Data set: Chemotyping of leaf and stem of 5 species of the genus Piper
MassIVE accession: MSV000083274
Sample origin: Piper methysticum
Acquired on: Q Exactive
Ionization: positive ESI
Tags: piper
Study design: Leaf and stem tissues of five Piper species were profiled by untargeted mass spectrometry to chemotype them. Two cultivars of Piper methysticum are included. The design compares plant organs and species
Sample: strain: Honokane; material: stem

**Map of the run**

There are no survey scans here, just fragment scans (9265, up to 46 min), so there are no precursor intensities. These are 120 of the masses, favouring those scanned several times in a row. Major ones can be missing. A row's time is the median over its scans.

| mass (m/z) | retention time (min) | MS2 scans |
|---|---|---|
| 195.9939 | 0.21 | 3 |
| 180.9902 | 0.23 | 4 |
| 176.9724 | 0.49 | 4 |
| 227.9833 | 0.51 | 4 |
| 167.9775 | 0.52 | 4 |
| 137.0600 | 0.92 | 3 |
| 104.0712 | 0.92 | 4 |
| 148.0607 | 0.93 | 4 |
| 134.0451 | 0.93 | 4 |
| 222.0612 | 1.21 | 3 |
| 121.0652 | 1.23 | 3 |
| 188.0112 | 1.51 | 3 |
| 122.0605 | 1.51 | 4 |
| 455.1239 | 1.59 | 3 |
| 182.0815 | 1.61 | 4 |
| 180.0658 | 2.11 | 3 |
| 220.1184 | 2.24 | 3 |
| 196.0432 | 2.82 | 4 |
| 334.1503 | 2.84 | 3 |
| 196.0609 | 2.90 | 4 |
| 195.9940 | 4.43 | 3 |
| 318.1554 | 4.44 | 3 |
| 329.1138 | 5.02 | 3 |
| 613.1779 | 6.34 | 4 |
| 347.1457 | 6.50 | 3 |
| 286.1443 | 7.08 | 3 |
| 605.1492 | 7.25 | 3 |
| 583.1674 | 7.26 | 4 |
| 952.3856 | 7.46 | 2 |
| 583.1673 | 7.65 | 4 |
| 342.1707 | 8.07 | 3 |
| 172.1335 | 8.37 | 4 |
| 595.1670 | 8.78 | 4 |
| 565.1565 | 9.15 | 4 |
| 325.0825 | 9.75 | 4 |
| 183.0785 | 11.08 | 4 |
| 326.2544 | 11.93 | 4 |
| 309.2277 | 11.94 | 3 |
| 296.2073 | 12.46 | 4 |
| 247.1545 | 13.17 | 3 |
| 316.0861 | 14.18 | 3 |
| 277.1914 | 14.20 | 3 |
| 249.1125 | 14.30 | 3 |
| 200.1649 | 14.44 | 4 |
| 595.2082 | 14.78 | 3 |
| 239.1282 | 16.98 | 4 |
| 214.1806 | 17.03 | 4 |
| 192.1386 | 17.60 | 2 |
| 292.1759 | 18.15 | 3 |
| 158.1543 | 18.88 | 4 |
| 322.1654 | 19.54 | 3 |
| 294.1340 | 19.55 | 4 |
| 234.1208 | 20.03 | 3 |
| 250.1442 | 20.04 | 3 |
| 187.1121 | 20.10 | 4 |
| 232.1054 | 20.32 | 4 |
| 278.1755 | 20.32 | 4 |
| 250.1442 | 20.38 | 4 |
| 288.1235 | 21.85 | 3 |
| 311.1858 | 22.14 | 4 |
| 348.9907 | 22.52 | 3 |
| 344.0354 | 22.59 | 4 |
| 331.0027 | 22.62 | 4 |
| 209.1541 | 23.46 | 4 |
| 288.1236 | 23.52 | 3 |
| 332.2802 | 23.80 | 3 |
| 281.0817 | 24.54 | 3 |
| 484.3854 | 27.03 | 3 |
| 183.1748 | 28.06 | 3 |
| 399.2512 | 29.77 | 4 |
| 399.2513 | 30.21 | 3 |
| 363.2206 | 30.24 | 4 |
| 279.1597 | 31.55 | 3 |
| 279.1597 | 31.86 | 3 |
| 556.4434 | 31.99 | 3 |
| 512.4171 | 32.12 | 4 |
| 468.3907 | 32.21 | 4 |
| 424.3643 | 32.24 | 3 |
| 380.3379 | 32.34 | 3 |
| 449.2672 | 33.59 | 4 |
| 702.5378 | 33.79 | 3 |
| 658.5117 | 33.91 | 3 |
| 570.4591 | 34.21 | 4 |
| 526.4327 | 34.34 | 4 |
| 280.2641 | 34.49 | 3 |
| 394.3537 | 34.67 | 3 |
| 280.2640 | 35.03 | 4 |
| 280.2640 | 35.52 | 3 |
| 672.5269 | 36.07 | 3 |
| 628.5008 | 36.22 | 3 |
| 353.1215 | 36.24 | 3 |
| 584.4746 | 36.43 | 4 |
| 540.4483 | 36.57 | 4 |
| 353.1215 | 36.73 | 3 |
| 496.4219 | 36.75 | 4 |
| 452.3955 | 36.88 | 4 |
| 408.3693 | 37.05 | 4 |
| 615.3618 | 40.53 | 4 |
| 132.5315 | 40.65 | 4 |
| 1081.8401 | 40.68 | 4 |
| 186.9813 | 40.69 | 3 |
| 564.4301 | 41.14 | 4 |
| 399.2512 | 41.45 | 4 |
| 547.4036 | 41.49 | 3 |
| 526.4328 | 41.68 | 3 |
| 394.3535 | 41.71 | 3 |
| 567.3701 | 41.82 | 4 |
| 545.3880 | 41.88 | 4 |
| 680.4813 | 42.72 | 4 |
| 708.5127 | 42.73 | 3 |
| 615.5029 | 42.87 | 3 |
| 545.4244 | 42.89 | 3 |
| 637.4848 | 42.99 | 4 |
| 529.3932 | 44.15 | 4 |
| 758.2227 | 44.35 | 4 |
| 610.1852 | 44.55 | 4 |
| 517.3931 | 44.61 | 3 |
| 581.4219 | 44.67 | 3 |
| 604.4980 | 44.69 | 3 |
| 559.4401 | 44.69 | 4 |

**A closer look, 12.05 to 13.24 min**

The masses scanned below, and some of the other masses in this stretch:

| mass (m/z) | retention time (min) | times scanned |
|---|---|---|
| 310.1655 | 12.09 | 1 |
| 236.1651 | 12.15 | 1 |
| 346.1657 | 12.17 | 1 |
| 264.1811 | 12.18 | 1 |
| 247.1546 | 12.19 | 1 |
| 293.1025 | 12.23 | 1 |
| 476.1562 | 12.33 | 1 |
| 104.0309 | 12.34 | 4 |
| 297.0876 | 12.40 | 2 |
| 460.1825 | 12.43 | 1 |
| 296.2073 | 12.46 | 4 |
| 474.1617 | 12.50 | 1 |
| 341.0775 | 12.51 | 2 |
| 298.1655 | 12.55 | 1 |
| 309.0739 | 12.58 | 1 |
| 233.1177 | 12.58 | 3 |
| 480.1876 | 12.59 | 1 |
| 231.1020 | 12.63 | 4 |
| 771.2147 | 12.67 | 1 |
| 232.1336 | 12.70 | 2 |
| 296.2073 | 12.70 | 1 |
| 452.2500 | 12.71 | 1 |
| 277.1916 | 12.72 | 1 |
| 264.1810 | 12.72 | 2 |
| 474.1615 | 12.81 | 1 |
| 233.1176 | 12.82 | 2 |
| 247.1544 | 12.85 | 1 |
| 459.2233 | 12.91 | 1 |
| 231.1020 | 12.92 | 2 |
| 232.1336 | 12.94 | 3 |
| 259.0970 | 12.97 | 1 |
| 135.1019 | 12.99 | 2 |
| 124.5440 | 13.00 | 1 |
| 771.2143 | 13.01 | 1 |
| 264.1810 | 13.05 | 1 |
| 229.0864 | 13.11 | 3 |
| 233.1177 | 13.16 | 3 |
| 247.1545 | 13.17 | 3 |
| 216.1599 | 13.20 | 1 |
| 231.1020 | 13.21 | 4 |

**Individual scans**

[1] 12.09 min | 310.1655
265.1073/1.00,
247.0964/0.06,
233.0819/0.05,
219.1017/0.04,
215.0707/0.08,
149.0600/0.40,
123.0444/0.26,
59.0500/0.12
Assigned product ions: 265.1073 C14H17O5+, 149.0600 C9H9O2+. Best ion formula, uncertain: C16H24NO5+.

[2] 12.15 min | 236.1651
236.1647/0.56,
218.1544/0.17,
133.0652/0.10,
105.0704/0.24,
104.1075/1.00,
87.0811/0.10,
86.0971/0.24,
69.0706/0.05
Fragments: 105.0704 C8H9+, 104.1075 C5H14NO+. C14H22NO2+; most likely C14H21NO2 as [M+H]+. No structure assigned.
Ranked candidates for C14H21NO2 [M+H]+: N-(5-hydroxypentyl)-3-phenylpropanamide, O=C(CCc1ccccc1)NCCCCCO 0.46; none of these 0.54

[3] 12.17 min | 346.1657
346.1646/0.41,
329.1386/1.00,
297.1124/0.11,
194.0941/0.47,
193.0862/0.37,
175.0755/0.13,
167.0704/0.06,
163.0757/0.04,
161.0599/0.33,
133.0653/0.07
Assigned product ions: 329.1386 C19H21O5+, 297.1124 C18H17O4+, 193.0862 C11H13O3+, 175.0755 C11H11O2+, 161.0599 C10H9O2+, 133.0653 C9H9O+. Ion formula C19H24NO5+; adduct and structure open.

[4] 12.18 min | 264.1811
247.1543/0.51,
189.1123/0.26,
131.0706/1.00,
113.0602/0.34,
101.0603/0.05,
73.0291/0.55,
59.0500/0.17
Peaks explained: 131.0706 C6H11O3+, 73.0291 C3H5O2+. C12H26NO5+; most likely C12H22O5 as [M+NH4]+. No structure assigned.
Ranked candidates for C12H22O5 [M+NH4]+: O=C1CCOCCCOCCCOCCCO1 (in silico) 0.15; none of these 0.85

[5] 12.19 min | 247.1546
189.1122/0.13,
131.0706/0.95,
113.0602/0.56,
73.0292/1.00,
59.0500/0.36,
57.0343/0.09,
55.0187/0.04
Appears at about the same time as scan 4, and the two masses fit one molecule, C12H22O5, as [M+NH4]+ there and [M+H]+ here. That would make the ion C12H23O5+.

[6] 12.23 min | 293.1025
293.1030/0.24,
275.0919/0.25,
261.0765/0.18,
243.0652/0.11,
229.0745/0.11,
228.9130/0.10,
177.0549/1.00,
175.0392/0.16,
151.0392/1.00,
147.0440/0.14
Fragment formulas: 275.0919 C15H15O5+, 177.0549 C10H9O3+, 151.0392 C8H7O3+. C15H17O6+; most likely C15H16O6 as [M+H]+. No structure assigned.
Ranked candidates for C15H16O6 [M+H]+: COC1=CC(=O)OC(CCc2cc3c(cc2O)OCO3)C1 0.23; COC1=CC(=O)OC(CCc2ccc3c(c2O)OCO3)C1 (in silico) 0.05; none of these 0.72

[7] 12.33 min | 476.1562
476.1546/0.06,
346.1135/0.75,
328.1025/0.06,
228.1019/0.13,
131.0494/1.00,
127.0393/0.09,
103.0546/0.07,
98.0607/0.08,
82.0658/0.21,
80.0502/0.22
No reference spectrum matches. Candidate ion formulas, none certain: C23H26NO10+ 0.89. Under C23H26NO10+: peaks explained: 346.1135 C14H20NO9+, 228.1019 C14H14NO2+, 131.0494 C9H7O+, 127.0393 C6H7O3+.

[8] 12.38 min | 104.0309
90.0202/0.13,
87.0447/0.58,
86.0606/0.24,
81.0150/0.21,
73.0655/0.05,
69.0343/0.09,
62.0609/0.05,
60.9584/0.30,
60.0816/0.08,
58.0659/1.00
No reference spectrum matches. No confident formula.

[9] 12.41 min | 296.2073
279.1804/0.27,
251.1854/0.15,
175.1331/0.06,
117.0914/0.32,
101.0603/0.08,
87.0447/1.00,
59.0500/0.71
Assigned ions: 279.1804 C13H27O6+, 117.0914 C6H13O2+, 87.0447 C4H7O2+, 59.0500 C3H7O+. C13H30NO6+; most likely C13H26O6 as [M+NH4]+. No structure assigned.
Ranked candidates for C13H26O6 [M+NH4]+: CC(O)COC(C)COC(C)COC(C)COC=O (in silico) 0.09; O=COCCCOCCCOCCCOCCCO (in silico) 0.03; CC(COC(C)COC(C)COC(C)CO)OC=O (in silico) 0.03; none of these 0.85

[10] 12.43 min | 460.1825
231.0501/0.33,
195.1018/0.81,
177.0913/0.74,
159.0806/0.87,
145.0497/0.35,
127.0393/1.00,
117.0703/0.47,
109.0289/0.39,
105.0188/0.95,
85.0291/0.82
C20H30NO11+; most likely C20H26O11 as [M+NH4]+. No structure assigned.

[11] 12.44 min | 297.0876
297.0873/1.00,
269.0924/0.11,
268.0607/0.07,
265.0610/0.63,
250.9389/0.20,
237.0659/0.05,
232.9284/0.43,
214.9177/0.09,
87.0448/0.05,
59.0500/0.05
Fragments: 269.0924 C15H13N2O3+, 265.0610 C15H9N2O3+. C16H13N2O4+; most likely C16H12N2O4 as [M+H]+. No structure assigned.
Ranked candidates for C16H12N2O4 [M+H]+: 3,3'-Dimethoxybenzidine-4,4'-diisocyanate, COc1cc(-c2ccc(N=C=O)c(OC)c2)ccc1N=C=O 0.44; Phencomycin methyl ester, COC(=O)c1cccc2nc3c(C(=O)OC)cccc3nc12 0.03; none of these 0.53

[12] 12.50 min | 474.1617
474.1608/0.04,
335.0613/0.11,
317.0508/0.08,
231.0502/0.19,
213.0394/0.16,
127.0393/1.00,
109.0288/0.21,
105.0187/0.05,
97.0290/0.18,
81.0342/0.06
Fragments: 231.0502 C9H11O7+, 127.0393 C6H7O3+, 109.0288 C6H5O2+, 97.0290 C5H5O2+. Ion formula C20H28NO12+; adduct and structure open.

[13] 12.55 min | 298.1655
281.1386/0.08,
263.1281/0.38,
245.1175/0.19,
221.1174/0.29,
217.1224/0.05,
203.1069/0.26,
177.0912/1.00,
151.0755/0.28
Fragments: 263.1281 C15H19O4+, 177.0912 C11H13O2+. Ion formula C15H24NO5+; adduct and structure open. Likely class: Benzene and substituted derivatives.

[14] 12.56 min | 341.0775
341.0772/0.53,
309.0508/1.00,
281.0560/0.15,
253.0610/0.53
Assigned ions: 309.0508 C16H9N2O5+, 281.0560 C15H9N2O4+, 253.0610 C14H9N2O3+. C17H13N2O6+; most likely C17H12N2O6 as [M+H]+. No structure assigned.

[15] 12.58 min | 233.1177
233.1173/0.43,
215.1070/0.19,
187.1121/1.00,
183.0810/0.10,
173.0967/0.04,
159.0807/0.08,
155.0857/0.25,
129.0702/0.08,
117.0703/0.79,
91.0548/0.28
Fragments: 187.1121 C13H15O+, 155.0857 C12H11+, 117.0703 C9H9+, 91.0548 C7H7+. Putatively Dihydrokavain (C14H16O3, [M+H]+): COC1=CC(=O)OC(CCc2ccccc2)C1. Belongs to Kavalactones.

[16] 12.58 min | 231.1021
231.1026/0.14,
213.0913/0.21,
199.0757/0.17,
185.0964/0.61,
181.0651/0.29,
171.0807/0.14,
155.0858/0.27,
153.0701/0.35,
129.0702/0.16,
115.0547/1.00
Neutral losses: CH2O2 (formic acid (or H2O + CO)) to 185.0964. C14H14O3, seen as [M+H]+. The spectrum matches Kawain, COC1=CC(=O)OC(C=Cc2ccccc2)C1 (MSI level 2).

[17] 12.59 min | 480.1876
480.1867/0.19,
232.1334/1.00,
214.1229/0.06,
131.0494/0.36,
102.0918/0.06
Peaks explained: 232.1334 C14H18NO2+, 131.0494 C9H7O+. The ion is best explained as C23H30NO10+.

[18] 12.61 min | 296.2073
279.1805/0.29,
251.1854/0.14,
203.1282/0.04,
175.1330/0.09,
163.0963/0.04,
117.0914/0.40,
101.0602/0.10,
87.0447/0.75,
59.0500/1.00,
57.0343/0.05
Assigned product ions: 87.0447 C4H7O2+, 59.0500 C3H7O+. C13H30NO6+; most likely C13H26O6 as [M+NH4]+. No structure assigned.
Ranked candidates for C13H26O6 [M+NH4]+: CC(O)COC(C)COC(C)COC(C)COC=O (in silico) 0.09; O=COCCCOCCCOCCCOCCCO (in silico) 0.03; CC(COC(C)COC(C)COC(C)CO)OC=O (in silico) 0.03; none of these 0.85

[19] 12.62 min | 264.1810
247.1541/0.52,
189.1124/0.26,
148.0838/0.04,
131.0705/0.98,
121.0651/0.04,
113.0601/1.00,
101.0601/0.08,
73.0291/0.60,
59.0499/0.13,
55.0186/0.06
Assigned ions: 247.1541 C12H23O5+, 189.1124 C9H17O4+, 131.0705 C6H11O3+, 113.0601 C6H9O2+, 73.0291 C3H5O2+, 59.0499 C3H7O+. C12H26NO5+; most likely C12H22O5 as [M+NH4]+. No structure assigned.
Ranked candidates for C12H22O5 [M+NH4]+: O=C1CCOCCCOCCCOCCCO1 (in silico) 0.15; none of these 0.85

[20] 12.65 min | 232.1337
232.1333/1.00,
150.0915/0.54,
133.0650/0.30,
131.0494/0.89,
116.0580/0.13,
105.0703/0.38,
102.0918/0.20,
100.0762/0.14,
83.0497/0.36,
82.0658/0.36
Assigned ions: 150.0915 C9H12NO+, 131.0494 C9H7O+, 105.0703 C8H9+, 83.0497 C5H7O+. Ion formula C14H18NO2+; adduct and structure open.

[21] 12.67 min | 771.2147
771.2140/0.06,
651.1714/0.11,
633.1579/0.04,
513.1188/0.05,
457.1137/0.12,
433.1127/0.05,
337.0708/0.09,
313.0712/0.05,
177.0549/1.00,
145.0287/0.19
Ion formula C37H39O18+; adduct and structure open. Likely class: Flavonoids.

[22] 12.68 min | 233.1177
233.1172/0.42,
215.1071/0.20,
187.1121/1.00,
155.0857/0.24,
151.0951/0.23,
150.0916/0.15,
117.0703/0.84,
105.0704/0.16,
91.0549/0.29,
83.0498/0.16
Assigned ions: 187.1121 C13H15O+, 117.0703 C9H9+, 91.0549 C7H7+. Tentatively Dihydrokavain, COC1=CC(=O)OC(CCc2ccccc2)C1 (C14H16O3, [M+H]+). Likely class: Kavalactones.
Ranked candidates for C14H16O3 [M+H]+: Dihydrokavain, COC1=CC(=O)OC(CCc2ccccc2)C1 0.63; 3-methoxy-2-(3-phenylpropyl)-2H-furan-5-one, COC1=CC(=O)OC1CCCc1ccccc1 0.03; COC1=CC(=O)C(Cc2ccccc2)C(O)C1 (in silico) 0.03; none of these 0.31

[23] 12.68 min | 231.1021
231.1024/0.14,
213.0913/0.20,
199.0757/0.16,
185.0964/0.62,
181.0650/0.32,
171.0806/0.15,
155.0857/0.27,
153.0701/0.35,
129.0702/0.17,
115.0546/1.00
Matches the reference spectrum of Kawain. Formula C14H14O3, ion [M+H]+, structure C1=C(OC)CC(C=Cc2ccccc2)OC1=O. Belongs to Kavalactones.

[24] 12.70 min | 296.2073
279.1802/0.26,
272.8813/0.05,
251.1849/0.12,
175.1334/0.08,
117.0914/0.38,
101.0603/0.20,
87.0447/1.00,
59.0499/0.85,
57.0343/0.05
C13H30NO6+; most likely C13H26O6 as [M+NH4]+. No structure assigned.
Ranked candidates for C13H26O6 [M+NH4]+: CC(O)COC(C)COC(C)COC(C)COC=O (in silico) 0.09; O=COCCCOCCCOCCCOCCCO (in silico) 0.03; CC(COC(C)COC(C)COC(C)CO)OC=O (in silico) 0.03; none of these 0.85

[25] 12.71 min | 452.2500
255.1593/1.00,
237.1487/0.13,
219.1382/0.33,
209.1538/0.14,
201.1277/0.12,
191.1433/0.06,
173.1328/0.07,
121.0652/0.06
Assigned product ions: 255.1593 C14H23O4+, 237.1487 C14H21O3+, 219.1382 C14H19O2+, 209.1538 C13H21O2+. C20H38NO10+; most likely C20H34O10 as [M+NH4]+. No structure assigned.

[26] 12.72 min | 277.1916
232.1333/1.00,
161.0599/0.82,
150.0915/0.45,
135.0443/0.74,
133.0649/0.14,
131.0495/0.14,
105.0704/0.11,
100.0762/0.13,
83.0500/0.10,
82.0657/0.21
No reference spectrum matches. Candidate ion formulas, none certain: C16H25N2O2+ 0.66. Top candidate: [M+H]+ of C16H24N2O2. Under C16H25N2O2+: assigned ions: 232.1333 C14H18NO2+, 161.0599 C10H9O2+, 150.0915 C9H12NO+, 135.0443 C8H7O2+, 131.0495 C9H7O+, 82.0657 C5H8N+. Losses from the precursor: C2H7N to 232.1333.

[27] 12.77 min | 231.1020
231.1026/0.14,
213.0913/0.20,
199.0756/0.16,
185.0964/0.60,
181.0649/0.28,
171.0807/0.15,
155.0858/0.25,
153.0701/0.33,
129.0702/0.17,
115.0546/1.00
Neutral losses: CH2O2 (formic acid (or H2O + CO)) to 185.0964. [M+H]+ of Kawain (C14H14O3); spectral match. COC1=CC(=O)OC(C=Cc2ccccc2)C1

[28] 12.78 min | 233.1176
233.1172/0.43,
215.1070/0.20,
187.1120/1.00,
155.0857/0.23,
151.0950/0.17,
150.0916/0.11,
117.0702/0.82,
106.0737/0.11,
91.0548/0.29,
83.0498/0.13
The precursor loses H2O (water) to 215.1070, CH2O2 (formic acid (or H2O + CO)) to 187.1120. Marker ions: 91.0548 benzyl/tropylium. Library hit: Dihydrokavain; C14H16O3; [M+H]+; COC1=CC(=O)OC(CCc2ccccc2)C1. Isomers are not excluded.

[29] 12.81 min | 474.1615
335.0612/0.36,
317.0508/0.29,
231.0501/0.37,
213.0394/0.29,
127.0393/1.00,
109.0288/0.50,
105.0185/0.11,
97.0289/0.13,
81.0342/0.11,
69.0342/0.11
Fragments: 335.0612 C12H15O11+, 231.0501 C9H11O7+, 127.0393 C6H7O3+, 109.0288 C6H5O2+. Ion formula C20H28NO12+; adduct and structure open.

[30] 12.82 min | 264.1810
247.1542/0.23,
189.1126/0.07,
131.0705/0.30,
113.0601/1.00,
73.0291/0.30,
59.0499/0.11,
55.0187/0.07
Peaks explained: 131.0705 C6H11O3+, 113.0601 C6H9O2+, 73.0291 C3H5O2+. C12H26NO5+; most likely C12H22O5 as [M+NH4]+. No structure assigned.
Ranked candidates for C12H22O5 [M+NH4]+: O=C1CCOCCCOCCCOCCCO1 (in silico) 0.15; none of these 0.85

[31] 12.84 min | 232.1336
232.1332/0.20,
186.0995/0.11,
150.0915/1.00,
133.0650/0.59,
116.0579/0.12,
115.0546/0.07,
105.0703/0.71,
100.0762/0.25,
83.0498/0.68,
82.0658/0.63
Assigned product ions: 150.0915 C9H12NO+, 133.0650 C9H9O+, 105.0703 C8H9+, 100.0762 C5H10NO+, 83.0498 C5H7O+, 82.0658 C5H8N+. C14H18NO2+; most likely C14H17NO2 as [M+H]+. No structure assigned.

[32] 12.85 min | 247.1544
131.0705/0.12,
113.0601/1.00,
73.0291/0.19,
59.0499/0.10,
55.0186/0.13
Assigned product ions: 131.0705 C6H11O3+, 113.0601 C6H9O2+, 73.0291 C3H5O2+, 55.0186 C3H3O+. Ion formula C12H23O5+; adduct and structure open.

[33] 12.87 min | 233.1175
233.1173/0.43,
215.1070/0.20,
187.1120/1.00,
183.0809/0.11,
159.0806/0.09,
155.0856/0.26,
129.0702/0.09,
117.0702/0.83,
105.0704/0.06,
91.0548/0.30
Fragments: 187.1120 C13H15O+, 117.0702 C9H9+. Neutral formula C14H16O3 ([M+H]+); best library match Dihydrokavain, SMILES C1=C(OC)CC(CCc2ccccc2)OC1=O. Belongs to Kavalactones.

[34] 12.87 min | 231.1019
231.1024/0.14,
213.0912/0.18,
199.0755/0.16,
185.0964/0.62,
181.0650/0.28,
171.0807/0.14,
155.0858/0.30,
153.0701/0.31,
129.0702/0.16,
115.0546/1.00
Losses: CH2O2 (formic acid (or H2O + CO)) to 185.0964. Level 2: Kawain | C14H14O3 | [M+H]+ | COC1=CC(=O)OC(C=Cc2ccccc2)C1. Belongs to Phenylpropanoids and polyketides > Kavalactones.

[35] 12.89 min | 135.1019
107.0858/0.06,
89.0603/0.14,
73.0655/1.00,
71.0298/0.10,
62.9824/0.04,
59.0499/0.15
Assigned ions: 89.0603 C4H9O2+, 73.0655 C4H9O+, 59.0499 C3H7O+. [M+H]+ of C6H14O3; a weak lead is 2-(2-Ethoxyethoxy)ethanol, CCOCCOCCO or something close to it. Likely class: Organooxygen compounds.
Ranked candidates for C6H14O3 [M+H]+: 2-(2-Ethoxyethoxy)ethanol, CCOCCOCCO 0.47; none of these 0.53

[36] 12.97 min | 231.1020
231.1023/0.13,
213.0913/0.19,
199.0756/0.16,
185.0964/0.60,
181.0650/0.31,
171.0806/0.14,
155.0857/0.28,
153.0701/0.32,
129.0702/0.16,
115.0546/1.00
Assigned product ions: 185.0964 C13H13O+, 181.0650 C13H9O+, 153.0701 C12H9+, 115.0546 C9H7+. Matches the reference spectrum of Kawain. Formula C14H14O3, ion [M+H]+, structure COC1=CC(=O)OC(C=Cc2ccccc2)C1. Compound class: Phenylpropanoids and polyketides / Kavalactones.

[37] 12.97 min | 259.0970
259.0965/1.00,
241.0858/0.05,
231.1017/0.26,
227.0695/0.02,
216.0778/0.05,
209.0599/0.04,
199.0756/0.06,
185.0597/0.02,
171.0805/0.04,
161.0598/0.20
The precursor loses CO (carbon monoxide) to 231.1017. Yangonin, C15H14O4, [M+H]+, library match (level 2). SMILES COc1ccc(C=Cc2cc(OC)cc(=O)o2)cc1 Isomers are not excluded.

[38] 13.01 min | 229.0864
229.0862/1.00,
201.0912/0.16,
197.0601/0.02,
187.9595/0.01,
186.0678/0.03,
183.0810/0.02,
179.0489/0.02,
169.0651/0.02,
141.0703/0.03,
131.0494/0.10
Fragments: 201.0912 C13H13O2+, 131.0494 C9H7O+. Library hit: Desmethoxyyangonin; C14H12O3; [M+H]+; c1(C=Cc2ccccc2)cc(OC)cc(=O)o1. Regioisomers cannot be ruled out by MS2. Belongs to Kavalactones.

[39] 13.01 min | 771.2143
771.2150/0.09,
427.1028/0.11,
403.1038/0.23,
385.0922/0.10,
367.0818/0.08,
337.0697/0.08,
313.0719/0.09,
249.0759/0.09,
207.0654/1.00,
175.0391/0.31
Assigned product ions: 427.1028 C22H19O9+, 403.1038 C20H19O9+, 207.0654 C11H11O4+, 175.0391 C10H7O3+. Ion formula C37H39O18+; adduct and structure open. Likely class: Flavonoids.

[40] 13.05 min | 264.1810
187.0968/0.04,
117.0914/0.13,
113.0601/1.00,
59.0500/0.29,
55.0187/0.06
Fragments: 113.0601 C6H9O2+, 59.0500 C3H7O+. C12H26NO5+; most likely C12H22O5 as [M+NH4]+. No structure assigned.

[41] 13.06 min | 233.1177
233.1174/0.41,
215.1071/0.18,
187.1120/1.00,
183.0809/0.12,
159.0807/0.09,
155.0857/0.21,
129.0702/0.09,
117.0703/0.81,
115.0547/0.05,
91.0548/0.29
Fragment formulas: 215.1071 C14H15O2+, 187.1120 C13H15O+, 183.0809 C13H11O+, 155.0857 C12H11+, 117.0703 C9H9+, 91.0548 C7H7+. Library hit: Dihydrokavain; C14H16O3; [M+H]+; COC1=CC(=O)OC(CCc2ccccc2)C1. Class: Phenylpropanoids and polyketides > Kavalactones.

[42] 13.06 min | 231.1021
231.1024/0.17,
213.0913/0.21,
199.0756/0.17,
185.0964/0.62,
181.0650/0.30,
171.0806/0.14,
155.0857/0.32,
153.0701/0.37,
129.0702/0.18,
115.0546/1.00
Peaks explained: 213.0913 C14H13O2+, 185.0964 C13H13O+, 181.0650 C13H9O+, 155.0857 C12H11+, 153.0701 C12H9+, 115.0546 C9H7+. [M+H]+ of Kawain (C14H14O3); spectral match. COC1=CC(=O)OC(C=Cc2ccccc2)C1

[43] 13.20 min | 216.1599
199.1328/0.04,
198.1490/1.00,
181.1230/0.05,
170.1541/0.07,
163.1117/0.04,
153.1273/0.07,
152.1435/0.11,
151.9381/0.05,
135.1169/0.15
C11H22NO3+; most likely C11H21NO3 as [M+H]+. No structure assigned.
Ranked candidates for C11H21NO3 [M+H]+: 11-amino-11-oxoundecanoic acid, NC(=O)CCCCCCCCCC(=O)O (in silico) 0.19; 11-amino-2-oxoundecanoic acid, NCCCCCCCCCC(=O)C(=O)O 0.03; none of these 0.78

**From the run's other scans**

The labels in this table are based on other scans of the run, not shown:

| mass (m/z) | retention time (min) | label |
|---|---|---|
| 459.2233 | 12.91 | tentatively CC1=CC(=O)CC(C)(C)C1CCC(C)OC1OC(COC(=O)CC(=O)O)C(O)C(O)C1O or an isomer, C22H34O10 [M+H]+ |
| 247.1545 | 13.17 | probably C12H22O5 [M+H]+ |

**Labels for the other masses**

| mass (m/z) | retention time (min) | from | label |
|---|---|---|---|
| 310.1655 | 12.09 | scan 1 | tentatively C16H24NO5+ |
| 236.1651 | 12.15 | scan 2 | probably C14H21NO2 [M+H]+ |
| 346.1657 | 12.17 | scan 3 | C19H24NO5+ |
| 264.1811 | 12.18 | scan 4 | probably C12H22O5 [M+NH4]+ |
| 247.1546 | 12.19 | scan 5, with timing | probably [M+H]+ of the molecule that gives 264.1811 (C12H22O5) |
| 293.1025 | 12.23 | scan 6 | probably C15H16O6 [M+H]+ |
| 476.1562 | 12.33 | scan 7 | unlabelled |
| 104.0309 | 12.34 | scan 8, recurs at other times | unlabelled (perhaps background, or a peak's tail) |
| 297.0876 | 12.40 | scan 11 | probably C16H12N2O4 [M+H]+ |
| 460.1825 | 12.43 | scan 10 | probably C20H26O11 [M+NH4]+ |
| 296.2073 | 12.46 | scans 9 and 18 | probably C13H26O6 [M+NH4]+ |
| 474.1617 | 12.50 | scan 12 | C20H28NO12+ |
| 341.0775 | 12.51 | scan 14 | probably C17H12N2O6 [M+H]+ |
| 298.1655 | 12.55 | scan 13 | C15H24NO5+ |
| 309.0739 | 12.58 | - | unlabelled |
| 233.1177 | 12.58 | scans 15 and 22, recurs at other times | putatively Dihydrokavain, C14H16O3 [M+H]+ (perhaps background, or a peak's tail) |
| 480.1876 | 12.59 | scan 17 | C23H30NO10+ |
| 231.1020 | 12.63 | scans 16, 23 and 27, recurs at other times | putatively Kawain, C14H14O3 [M+H]+ (perhaps background, or a peak's tail) |
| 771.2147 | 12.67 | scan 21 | C37H39O18+ |
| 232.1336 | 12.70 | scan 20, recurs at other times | C14H18NO2+ (perhaps background, or a peak's tail) |
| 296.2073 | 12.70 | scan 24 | probably C13H26O6 [M+NH4]+ |
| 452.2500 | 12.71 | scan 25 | probably C20H34O10 [M+NH4]+ |
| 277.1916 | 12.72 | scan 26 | unlabelled |
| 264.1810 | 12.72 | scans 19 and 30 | probably C12H22O5 [M+NH4]+ |
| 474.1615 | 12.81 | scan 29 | C20H28NO12+ |
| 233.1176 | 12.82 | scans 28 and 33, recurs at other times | putatively Dihydrokavain, C14H16O3 [M+H]+ (perhaps background, or a peak's tail) |
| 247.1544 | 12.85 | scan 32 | C12H23O5+ |
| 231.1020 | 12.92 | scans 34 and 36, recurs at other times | putatively Kawain, C14H14O3 [M+H]+ (perhaps background, or a peak's tail) |
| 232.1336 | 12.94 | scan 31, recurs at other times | probably C14H17NO2 [M+H]+ (perhaps background, or a peak's tail) |
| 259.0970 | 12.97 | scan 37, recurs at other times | putatively Yangonin, C15H14O4 [M+H]+ (perhaps background, or a peak's tail) |
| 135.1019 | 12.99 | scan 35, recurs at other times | tentatively 2-(2-Ethoxyethoxy)ethanol or an isomer, C6H14O3 [M+H]+, usually a lab contaminant (perhaps background, or a peak's tail) |
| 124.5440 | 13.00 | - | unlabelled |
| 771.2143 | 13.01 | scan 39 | C37H39O18+ |
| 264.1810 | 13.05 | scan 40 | probably C12H22O5 [M+NH4]+ |
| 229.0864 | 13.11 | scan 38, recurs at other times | putatively Desmethoxyyangonin, C14H12O3 [M+H]+ (perhaps background, or a peak's tail) |
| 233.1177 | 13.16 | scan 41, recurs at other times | putatively Dihydrokavain, C14H16O3 [M+H]+ (perhaps background, or a peak's tail) |
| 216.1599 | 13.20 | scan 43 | probably C11H21NO3 [M+H]+ |
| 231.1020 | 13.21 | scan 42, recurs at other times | putatively Kawain, C14H14O3 [M+H]+ (perhaps background, or a peak's tail) |

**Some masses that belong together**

- At 12.18 min, 2 masses probably come from one molecule, C12H22O5: 264.1811 [M+NH4]+ and 247.1546 [M+H]+.